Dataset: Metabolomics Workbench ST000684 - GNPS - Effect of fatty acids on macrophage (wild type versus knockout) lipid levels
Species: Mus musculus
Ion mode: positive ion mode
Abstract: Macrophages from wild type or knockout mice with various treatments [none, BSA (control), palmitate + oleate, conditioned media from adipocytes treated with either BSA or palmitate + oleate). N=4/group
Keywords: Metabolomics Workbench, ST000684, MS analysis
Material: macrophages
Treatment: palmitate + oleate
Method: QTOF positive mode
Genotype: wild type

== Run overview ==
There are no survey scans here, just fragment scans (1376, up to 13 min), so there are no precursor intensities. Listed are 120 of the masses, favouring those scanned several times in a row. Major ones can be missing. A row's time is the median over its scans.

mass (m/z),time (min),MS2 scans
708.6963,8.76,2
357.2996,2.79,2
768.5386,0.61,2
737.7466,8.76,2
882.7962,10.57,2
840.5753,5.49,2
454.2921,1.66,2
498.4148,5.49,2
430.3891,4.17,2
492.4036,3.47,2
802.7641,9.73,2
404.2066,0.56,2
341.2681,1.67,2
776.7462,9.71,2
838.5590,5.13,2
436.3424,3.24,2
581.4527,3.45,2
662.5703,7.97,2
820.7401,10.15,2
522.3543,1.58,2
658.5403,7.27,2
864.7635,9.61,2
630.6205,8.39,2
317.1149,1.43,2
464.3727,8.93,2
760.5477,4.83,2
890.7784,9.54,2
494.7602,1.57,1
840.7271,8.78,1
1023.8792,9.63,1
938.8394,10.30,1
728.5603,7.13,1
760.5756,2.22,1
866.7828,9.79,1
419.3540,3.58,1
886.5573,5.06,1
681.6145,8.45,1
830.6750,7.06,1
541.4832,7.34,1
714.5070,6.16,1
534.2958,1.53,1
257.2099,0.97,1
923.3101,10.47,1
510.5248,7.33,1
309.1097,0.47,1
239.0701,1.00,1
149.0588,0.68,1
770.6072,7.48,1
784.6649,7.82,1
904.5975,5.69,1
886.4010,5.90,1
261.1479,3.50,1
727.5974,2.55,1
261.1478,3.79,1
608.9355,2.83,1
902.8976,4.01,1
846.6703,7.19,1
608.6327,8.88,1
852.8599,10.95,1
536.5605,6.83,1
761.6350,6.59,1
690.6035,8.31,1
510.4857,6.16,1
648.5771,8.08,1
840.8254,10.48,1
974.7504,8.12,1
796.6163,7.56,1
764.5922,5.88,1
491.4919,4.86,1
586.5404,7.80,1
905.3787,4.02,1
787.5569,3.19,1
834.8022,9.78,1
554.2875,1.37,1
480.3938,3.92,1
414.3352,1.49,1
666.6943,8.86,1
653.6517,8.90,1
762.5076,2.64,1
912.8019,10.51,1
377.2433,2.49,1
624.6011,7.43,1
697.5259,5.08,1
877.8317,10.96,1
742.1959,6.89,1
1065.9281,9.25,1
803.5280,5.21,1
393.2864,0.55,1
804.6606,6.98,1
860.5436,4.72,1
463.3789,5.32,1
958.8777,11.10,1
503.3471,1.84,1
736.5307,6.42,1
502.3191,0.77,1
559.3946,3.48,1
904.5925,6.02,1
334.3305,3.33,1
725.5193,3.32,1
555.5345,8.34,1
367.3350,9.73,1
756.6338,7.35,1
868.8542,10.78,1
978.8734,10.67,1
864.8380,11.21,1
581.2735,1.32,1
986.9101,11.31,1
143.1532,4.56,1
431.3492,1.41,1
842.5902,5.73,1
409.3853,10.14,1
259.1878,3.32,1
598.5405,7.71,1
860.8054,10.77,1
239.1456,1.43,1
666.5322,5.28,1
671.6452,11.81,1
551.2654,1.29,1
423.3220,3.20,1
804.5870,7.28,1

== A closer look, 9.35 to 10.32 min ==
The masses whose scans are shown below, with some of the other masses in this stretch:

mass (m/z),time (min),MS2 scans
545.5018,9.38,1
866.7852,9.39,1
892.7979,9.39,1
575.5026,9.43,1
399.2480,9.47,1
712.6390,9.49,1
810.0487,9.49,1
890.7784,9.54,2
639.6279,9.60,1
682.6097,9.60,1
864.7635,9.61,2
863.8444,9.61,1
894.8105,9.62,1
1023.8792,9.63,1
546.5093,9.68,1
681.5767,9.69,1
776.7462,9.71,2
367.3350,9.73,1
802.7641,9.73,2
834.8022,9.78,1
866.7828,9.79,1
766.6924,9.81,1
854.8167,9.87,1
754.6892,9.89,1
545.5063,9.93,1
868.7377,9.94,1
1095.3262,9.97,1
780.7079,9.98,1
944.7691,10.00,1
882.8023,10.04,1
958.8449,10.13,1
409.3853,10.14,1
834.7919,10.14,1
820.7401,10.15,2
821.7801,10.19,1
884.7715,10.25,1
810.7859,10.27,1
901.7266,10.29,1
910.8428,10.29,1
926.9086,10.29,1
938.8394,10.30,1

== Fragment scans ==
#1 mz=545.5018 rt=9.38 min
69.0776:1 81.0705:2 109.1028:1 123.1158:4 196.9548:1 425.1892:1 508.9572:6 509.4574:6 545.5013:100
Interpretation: By mass alone: 123.1158 C9H15+, 81.0705 C6H9+. No formula scored well. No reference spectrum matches.

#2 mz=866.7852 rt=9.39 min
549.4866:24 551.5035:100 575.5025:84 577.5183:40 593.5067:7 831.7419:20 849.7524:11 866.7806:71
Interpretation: Ion C53H104NO7+, likely [M+NH4]+ of C53H100O7; structure open. Likely class: Glycerolipids.
Peak assignments:
- 549.4866 C35H65O4+
- 551.5035 C35H67O4+
- 577.5183 C37H69O4+
- 831.7419 C53H99O6+ loss of H2O + NH3
- 849.7524 C53H101O7+ loss of NH3
- 866.7806 precursor

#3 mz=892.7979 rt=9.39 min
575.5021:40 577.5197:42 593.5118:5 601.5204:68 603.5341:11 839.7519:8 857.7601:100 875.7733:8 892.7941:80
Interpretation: Ion C55H106NO7+, likely [M+NH4]+ of C55H102O7; structure open. Likely class: Glycerolipids.
Peak assignments:
- 575.5021 C37H67O4+
- 577.5197 C37H69O4+
- 593.5118 C37H69O5+
- 603.5341 C39H71O4+
- 839.7519 C55H99O5+ loss of 2 H2O + NH3
- 857.7601 C55H101O6+ loss of H2O + NH3
- 875.7733 C55H103O7+ loss of NH3
- 892.7941 precursor

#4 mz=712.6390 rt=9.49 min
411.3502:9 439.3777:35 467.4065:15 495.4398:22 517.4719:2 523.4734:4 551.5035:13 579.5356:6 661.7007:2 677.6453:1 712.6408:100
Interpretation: Ion C43H86NO6+, likely [M+NH4]+ of C43H82O6; structure open. Likely class: Glycerolipids.
Peak assignments:
- 439.3777 C27H51O4+
- 467.4065 C29H55O4+
- 495.4398 C31H59O4+
- 523.4734 C33H63O4+ loss of C10H23NO2
- 551.5035 C35H67O4+ loss of C8H19NO2
- 712.6408 precursor

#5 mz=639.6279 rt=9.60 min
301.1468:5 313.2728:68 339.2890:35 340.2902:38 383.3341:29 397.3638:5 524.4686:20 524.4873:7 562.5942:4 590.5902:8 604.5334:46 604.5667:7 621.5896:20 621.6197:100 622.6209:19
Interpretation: Tentative composition C41H83O4+. This ion alone may not settle the call.
Peak assignments:
- 313.2728 C19H37O3+
- 339.2890 C21H39O3+
- 621.6197 C41H81O3+ loss of H2O

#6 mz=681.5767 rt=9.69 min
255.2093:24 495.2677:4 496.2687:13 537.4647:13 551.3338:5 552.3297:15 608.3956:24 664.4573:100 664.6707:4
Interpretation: Tentative composition C40H77N2O6+. This spectrum alone may not be enough to confirm it.

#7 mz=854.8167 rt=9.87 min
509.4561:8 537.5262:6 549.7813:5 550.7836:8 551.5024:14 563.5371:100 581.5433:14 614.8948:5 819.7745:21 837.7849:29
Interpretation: Ion formula C53H108NO6+; adduct and structure open.

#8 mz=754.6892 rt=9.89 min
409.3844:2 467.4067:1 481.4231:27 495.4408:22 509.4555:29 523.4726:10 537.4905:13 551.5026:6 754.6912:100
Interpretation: Lipid: TG 43:0 (C46H88O6, [M+NH4]+). Sum composition; the individual chains are not resolved.
Peak assignments:
- 409.3844 C30H49+
- 467.4067 C29H55O4+
- 481.4231 C30H57O4+
- 495.4408 C31H59O4+
- 509.4555 C32H61O4+
- 523.4726 C33H63O4+
- 551.5026 C35H67O4+
- 754.6912 precursor

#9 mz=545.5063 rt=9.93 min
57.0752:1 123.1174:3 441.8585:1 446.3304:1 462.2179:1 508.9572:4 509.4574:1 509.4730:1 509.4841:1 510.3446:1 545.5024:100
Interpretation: Losses from the precursor: 2 H2O to 509.4841. By mass alone: 123.1174 C9H15+. No formula scored well. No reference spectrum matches.

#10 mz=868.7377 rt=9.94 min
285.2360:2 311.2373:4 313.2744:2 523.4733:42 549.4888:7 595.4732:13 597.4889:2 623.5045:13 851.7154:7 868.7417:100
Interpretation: Ion formula C55H98NO6+; adduct and structure open. Likely class: Glycerolipids.
Peak assignments:
- 311.2373 C22H31O+
- 313.2744 C19H37O3+
- 595.4732 C39H63O4+
- 597.4889 C39H65O4+
- 623.5045 C41H67O4+
- 851.7154 C55H95O6+ loss of NH3
- 868.7417 precursor

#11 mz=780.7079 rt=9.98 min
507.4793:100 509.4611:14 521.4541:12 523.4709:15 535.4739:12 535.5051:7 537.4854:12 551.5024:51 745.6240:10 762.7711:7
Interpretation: Tentative composition C48H94NO6+.
Peak assignments:
- 507.4793 C33H63O3+
- 521.4541 C33H61O4+
- 523.4709 C33H63O4+
- 535.4739 C34H63O4+
- 535.5051 C35H67O3+
- 537.4854 C34H65O4+
- 551.5024 C35H67O4+

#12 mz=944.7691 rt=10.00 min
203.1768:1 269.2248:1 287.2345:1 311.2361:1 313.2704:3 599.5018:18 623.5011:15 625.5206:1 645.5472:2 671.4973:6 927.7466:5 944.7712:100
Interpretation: [M+NH4]+ of TG 58:10, C61H98O6 (rule-based lipid annotation). Only the total of carbons and double bonds is known.
Peak assignments:
- 269.2248 C20H29+
- 287.2345 C20H31O+
- 311.2361 C22H31O+
- 599.5018 C39H67O4+
- 623.5011 C41H67O4+
- 671.4973 C45H67O4+
- 927.7466 C61H99O6+ loss of NH3
- 944.7712 precursor

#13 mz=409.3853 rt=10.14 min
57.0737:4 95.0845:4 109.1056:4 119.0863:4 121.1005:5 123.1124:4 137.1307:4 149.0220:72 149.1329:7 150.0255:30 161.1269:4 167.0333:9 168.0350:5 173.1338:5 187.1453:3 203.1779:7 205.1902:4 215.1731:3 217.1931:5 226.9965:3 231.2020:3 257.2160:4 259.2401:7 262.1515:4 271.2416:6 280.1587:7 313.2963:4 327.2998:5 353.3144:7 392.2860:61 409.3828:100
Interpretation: By mass alone: 149.1329 C11H17+, 121.1005 C9H13+, 95.0845 C7H11+. No formula scored well. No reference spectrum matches.

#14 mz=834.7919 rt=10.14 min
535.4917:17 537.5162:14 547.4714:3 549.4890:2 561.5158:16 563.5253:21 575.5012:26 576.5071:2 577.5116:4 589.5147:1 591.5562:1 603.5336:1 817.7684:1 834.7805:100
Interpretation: Ion formula C53H104NO5+; adduct and structure open.

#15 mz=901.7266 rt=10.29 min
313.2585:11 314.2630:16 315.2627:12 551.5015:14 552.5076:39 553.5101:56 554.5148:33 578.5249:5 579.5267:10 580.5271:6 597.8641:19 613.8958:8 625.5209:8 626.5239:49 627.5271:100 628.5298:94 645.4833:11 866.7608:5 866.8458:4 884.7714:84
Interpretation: Ion formula C57H98NaO6+; adduct and structure open. This ion alone may not settle the call.

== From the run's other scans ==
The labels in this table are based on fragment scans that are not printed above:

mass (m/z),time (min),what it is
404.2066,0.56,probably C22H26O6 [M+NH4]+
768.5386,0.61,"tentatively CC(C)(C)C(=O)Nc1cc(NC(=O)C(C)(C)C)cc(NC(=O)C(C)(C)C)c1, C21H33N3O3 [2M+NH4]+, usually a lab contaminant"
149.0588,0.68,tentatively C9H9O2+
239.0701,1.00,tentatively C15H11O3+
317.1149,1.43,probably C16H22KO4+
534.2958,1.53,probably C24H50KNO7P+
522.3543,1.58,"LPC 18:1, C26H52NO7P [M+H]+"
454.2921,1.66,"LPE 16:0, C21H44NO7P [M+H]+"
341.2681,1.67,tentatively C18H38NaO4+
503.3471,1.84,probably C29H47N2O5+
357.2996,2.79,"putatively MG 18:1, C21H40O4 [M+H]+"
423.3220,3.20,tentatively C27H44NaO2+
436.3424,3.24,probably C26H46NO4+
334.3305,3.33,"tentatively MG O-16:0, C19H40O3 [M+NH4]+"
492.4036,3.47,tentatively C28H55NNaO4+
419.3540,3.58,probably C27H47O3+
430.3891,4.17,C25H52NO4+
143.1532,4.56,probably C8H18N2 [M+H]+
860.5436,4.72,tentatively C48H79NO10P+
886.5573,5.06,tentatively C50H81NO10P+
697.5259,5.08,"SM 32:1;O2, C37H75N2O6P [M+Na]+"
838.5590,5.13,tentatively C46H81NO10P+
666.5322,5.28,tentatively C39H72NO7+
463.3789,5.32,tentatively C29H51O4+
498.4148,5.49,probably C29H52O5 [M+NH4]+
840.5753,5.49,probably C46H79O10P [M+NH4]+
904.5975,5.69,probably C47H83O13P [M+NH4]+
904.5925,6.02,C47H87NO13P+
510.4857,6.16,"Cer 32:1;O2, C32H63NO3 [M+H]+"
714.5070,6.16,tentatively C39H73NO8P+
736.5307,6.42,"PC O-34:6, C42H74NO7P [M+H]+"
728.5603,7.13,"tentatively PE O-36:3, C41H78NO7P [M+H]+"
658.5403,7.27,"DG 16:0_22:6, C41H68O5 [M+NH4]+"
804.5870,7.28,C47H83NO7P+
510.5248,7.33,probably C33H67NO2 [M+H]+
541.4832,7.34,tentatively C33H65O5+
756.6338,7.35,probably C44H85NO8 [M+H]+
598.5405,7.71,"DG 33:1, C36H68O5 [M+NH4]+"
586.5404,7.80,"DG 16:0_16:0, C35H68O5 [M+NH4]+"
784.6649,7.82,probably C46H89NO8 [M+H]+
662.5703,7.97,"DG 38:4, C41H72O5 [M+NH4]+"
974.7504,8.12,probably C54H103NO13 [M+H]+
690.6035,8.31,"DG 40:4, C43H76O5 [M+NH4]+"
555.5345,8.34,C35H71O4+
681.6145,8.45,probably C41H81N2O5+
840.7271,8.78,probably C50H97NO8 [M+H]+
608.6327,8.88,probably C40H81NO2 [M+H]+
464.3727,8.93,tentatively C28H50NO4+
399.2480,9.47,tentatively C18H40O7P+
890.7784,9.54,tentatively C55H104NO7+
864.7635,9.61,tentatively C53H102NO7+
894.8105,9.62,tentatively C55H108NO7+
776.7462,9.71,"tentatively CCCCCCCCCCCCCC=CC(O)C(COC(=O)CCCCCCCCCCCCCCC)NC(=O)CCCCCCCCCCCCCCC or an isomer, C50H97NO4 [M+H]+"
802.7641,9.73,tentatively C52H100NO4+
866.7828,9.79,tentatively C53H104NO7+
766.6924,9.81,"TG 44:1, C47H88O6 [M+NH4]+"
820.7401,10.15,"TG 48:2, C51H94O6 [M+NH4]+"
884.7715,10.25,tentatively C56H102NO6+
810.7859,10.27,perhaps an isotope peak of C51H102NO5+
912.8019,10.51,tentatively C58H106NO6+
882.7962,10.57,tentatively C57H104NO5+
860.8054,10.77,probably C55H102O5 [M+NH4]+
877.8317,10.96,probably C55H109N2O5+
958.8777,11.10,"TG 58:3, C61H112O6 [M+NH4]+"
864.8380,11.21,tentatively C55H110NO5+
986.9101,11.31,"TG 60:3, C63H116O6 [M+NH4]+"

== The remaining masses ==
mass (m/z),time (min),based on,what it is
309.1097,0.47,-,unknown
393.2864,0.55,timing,"probably [M+NH4]+ of the molecule that gives 768.5386 (C21H33N3O3), usually a lab contaminant"
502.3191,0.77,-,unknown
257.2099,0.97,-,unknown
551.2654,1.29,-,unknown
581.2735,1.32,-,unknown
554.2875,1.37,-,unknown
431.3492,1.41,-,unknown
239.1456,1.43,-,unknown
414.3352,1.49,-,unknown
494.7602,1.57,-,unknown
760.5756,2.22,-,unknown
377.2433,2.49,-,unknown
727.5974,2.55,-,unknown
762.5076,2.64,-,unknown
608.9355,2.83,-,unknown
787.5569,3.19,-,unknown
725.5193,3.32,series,"likely a PEG-type polymer or detergent, in a series 44.026 Da apart in neutral mass"
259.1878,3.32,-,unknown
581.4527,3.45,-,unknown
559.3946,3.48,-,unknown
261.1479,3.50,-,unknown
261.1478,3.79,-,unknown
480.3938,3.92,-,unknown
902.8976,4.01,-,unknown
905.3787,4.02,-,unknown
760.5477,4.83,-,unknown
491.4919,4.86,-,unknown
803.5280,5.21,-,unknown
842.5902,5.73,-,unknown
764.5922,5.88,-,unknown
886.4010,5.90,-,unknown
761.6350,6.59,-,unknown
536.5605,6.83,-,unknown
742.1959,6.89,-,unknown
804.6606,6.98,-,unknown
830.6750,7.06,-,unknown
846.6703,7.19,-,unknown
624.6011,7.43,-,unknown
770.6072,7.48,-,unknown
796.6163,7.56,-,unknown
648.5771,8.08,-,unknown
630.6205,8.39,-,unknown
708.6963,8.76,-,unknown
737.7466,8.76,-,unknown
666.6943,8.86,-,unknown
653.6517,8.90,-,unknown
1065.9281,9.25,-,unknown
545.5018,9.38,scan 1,unknown
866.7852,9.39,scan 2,probably C53H100O7 [M+NH4]+
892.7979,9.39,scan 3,probably C55H102O7 [M+NH4]+
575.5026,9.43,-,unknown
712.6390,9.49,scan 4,probably C43H82O6 [M+NH4]+
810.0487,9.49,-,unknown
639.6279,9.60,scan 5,tentatively C41H83O4+
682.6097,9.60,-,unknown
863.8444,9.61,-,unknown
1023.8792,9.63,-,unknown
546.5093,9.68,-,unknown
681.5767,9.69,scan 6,tentatively C40H77N2O6+
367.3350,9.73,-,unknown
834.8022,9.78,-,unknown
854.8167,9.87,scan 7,probably C53H108NO6+
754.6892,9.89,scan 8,"TG 43:0, C46H88O6 [M+NH4]+"
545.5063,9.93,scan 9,unknown
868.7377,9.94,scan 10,C55H98NO6+
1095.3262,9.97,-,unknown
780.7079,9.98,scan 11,tentatively C48H94NO6+
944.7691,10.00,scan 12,"TG 58:10, C61H98O6 [M+NH4]+"
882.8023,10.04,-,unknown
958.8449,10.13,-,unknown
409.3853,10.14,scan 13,unknown
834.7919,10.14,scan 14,probably C53H104NO5+
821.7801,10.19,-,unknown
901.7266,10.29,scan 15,probably C57H98NaO6+
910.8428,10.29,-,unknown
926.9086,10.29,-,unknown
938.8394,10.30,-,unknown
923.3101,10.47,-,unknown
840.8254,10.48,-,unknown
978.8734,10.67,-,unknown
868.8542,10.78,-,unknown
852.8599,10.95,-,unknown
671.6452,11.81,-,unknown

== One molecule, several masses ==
- At 0.61 min, 2 masses probably come from one molecule, tentatively CC(C)(C)C(=O)Nc1cc(NC(=O)C(C)(C)C)cc(NC(=O)C(C)(C)C)c1 (C21H33N3O3), usually a lab contaminant: 768.5386 [2M+NH4]+ and 393.2864 [M+NH4]+.